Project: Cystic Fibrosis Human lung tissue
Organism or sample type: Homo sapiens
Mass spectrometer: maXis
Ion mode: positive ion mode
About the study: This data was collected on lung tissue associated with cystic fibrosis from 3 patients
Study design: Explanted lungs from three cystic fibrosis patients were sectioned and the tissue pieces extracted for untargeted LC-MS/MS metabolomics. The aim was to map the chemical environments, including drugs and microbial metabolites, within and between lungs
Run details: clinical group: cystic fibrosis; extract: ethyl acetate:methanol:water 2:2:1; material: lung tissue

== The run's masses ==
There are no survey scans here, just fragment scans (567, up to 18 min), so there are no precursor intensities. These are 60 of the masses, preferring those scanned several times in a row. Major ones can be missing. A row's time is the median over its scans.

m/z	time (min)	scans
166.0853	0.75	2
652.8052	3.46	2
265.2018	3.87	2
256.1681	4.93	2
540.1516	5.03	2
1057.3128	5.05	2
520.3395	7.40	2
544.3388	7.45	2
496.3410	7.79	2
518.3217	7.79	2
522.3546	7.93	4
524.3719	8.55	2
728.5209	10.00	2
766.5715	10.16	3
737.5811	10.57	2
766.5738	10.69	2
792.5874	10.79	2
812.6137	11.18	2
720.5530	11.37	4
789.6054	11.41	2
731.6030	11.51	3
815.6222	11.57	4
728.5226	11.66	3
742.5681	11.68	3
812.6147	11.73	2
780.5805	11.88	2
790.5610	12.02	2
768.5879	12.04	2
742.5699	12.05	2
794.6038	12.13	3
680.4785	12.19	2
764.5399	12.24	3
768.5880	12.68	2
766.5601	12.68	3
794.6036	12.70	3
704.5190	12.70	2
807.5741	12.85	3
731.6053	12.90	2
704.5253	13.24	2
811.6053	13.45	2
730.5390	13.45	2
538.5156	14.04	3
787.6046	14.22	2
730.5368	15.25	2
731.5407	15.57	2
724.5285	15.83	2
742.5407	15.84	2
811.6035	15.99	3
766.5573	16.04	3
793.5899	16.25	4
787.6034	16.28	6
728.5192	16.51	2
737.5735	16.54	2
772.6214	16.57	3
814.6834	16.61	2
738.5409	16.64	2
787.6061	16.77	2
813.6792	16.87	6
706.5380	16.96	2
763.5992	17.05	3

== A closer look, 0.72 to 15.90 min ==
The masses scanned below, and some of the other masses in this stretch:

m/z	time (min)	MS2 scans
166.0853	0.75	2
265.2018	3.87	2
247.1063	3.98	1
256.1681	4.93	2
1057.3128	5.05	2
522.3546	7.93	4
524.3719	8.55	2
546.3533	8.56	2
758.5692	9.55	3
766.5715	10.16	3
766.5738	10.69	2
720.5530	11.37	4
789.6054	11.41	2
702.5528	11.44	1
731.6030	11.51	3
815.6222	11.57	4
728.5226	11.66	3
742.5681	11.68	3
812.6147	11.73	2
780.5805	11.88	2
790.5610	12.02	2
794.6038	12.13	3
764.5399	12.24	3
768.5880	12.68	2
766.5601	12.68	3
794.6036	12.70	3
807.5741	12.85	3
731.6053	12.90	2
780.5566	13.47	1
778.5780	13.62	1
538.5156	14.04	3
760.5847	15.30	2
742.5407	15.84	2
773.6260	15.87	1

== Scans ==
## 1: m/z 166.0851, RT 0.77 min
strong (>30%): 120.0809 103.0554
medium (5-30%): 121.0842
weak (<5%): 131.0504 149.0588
Likely formula C9H11NO2 ([M+H]+, ion C9H12NO2+). Confidence 0.87.
Peak formulas, by exact mass: m/z 103.0554 C8H7+ (loss of CH5NO2); m/z 120.0809 C8H10N+ (loss of CH2O2); m/z 131.0504 C9H7O+ (loss of H2O + NH3); m/z 149.0588 C9H9O2+ (loss of NH3)
Structure candidates for C9H11NO2 [M+H]+, most likely first: Phenylalanine, NC(Cc1ccccc1)C(=O)O, p=29%; something else, p=71%

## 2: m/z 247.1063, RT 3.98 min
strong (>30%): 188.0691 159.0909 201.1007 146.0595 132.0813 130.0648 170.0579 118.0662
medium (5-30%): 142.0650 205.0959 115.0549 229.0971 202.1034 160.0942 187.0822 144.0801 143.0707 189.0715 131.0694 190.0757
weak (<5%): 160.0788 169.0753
Likely N-Acetyltryptophan, CC(=O)NC(Cc1c[nH]c2ccccc12)C(=O)O (C13H14N2O3, [M+H]+). Confidence 0.87. Likely class: Carboxylic acids and derivatives.
Peak formulas, by exact mass: m/z 115.0549 C9H7+; m/z 118.0662 C8H8N+ (piece *c1c[nH]c2ccccc12); m/z 130.0648 C9H8N+ indolylmethyl (quinolinium); m/z 132.0813 C9H10N+ (piece *Cc1c[nH]c2ccccc12); m/z 142.0650 C10H8N+; m/z 144.0801 C10H10N+; m/z 146.0595 C9H8NO+; m/z 159.0909 C10H11N2+ tryptophan immonium; m/z 169.0753 C11H9N2+ (loss of C2H6O3); m/z 170.0579 C11H8NO+ (loss of C2H7NO2); m/z 188.0691 C11H10NO2+ (piece *C(Cc1c[nH]c2ccccc12)C(=O)O); m/z 201.1007 C12H13N2O+ (loss of CH2O2); m/z 205.0959 C11H13N2O2+ (loss of C2H2O); m/z 229.0971 C13H13N2O2+ (loss of H2O)
Structure candidates for C13H14N2O3 [M+H]+, most likely first: N-Acetyltryptophan, CC(=O)NC(Cc1c[nH]c2ccccc12)C(=O)O, p=87%; something else, p=13%

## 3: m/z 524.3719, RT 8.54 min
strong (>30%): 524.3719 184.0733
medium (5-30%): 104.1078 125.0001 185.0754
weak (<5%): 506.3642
Best ion formula, uncertain: C26H55NO7P+. Confidence 0.88. Likely class: Glycerophospholipids. This scan alone may not settle the call.
Peak formulas, by exact mass: m/z 104.1078 C5H14NO+; m/z 506.3642 C26H53NO6P+ (loss of H2O); m/z 524.3719 C26H55NO7P+ (precursor)

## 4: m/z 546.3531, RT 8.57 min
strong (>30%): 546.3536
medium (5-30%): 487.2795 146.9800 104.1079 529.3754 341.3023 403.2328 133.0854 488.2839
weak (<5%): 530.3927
A weak lead: LPC 18:0, C26H54NO7P, [M+Na]+. Confidence 0.58.
Peak formulas, by exact mass: m/z 104.1079 C5H14NO+; m/z 341.3023 C21H41O3+; m/z 487.2795 C23H45NaO7P+ (loss of C3H9N); m/z 546.3536 C26H54NNaO7P+ (precursor)

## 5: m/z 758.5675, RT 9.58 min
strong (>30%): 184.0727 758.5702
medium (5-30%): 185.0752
Likely the lipid PC 34:2 (C42H80NO8P, [M+H]+). This scan alone may not settle the call. Confidence 0.84.

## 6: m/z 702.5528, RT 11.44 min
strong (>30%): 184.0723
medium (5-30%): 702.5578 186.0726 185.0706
Likely the lipid SM 34:2;O2 (C39H77N2O6P, [M+H]+). What was isolated is the M+1 isotope of that ion. Confidence 0.75.

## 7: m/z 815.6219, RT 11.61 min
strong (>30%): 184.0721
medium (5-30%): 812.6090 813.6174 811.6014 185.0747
Best ion formula, uncertain: C45H88N2O8P+.

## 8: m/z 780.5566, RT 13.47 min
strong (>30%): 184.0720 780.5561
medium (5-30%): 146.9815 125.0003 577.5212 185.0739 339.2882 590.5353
Likely formula C44H78NO8P ([M+H]+, ion C44H79NO8P+). Confidence 0.95. Likely class: Glycerophospholipids.
Peak formulas, by exact mass: m/z 339.2882 C21H39O3+; m/z 577.5212 C37H69O4+; m/z 780.5561 C44H79NO8P+ (precursor)

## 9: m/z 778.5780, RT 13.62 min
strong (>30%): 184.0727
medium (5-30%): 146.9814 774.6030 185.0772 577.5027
Best ion formula, uncertain: C45H81NO7P+.

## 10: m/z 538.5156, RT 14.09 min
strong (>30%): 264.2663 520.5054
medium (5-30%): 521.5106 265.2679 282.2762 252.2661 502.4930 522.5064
A weak lead: Cer 34:1;O2, C34H67NO3, [M+H]+. Confidence 0.60.
Peak formulas, by exact mass: m/z 252.2661 C17H34N+; m/z 264.2663 C18H34N+; m/z 282.2762 C18H36NO+; m/z 502.4930 C34H64NO+ (loss of 2 H2O); m/z 520.5054 C34H66NO2+ (loss of H2O)

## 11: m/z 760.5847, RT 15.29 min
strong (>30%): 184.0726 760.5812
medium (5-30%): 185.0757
A weak lead: PC 34:1, C42H82NO8P, [M+H]+. This scan alone may not settle the call. Confidence 0.57.

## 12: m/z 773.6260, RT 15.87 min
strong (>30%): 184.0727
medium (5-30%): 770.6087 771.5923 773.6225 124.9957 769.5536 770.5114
A weak lead: PC O-36:2, C44H86NO7P, [M+H]+. What was isolated is the M+1 isotope of that ion. Confidence 0.56.

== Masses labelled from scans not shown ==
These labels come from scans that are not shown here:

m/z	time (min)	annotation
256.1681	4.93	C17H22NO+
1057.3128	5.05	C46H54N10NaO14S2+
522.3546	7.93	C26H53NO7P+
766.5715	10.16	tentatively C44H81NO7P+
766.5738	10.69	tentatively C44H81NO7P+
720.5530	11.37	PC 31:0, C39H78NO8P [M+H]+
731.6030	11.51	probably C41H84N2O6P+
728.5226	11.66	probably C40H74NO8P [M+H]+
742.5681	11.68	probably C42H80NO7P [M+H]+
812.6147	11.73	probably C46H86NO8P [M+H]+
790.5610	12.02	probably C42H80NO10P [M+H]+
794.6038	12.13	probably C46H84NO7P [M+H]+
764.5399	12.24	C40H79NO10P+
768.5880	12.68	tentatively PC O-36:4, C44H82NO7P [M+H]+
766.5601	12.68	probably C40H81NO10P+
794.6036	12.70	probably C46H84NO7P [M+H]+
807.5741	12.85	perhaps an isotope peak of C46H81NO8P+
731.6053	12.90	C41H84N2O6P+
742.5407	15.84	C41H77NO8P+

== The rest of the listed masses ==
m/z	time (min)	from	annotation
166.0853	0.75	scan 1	probably C9H11NO2 [M+H]+
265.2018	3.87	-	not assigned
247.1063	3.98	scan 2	likely N-Acetyltryptophan, C13H14N2O3 [M+H]+
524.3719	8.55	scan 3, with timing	probably [M+H]+ of the molecule that gives 546.3533 (tentatively LPC 18:0)
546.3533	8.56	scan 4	tentatively LPC 18:0, C26H54NO7P [M+Na]+
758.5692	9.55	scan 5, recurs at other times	likely PC 34:2, C42H80NO8P [M+H]+ (perhaps background, or a peak's tail)
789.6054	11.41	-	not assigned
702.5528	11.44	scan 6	perhaps an isotope peak of C39H78N2O6P+
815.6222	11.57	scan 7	tentatively C45H88N2O8P+
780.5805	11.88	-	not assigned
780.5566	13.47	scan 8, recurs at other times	probably C44H78NO8P [M+H]+ (perhaps background, or a peak's tail)
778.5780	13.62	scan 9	tentatively C45H81NO7P+
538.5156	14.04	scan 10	tentatively Cer 34:1;O2, C34H67NO3 [M+H]+
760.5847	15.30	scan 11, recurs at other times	tentatively PC 34:1, C42H82NO8P [M+H]+ (perhaps background, or a peak's tail)
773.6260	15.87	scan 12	perhaps an isotope peak of C44H87NO7P+

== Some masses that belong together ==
- At 8.56 min, 2 masses probably come from one molecule, tentatively LPC 18:0 (C26H54NO7P): 546.3533 [M+Na]+ and 524.3719 [M+H]+.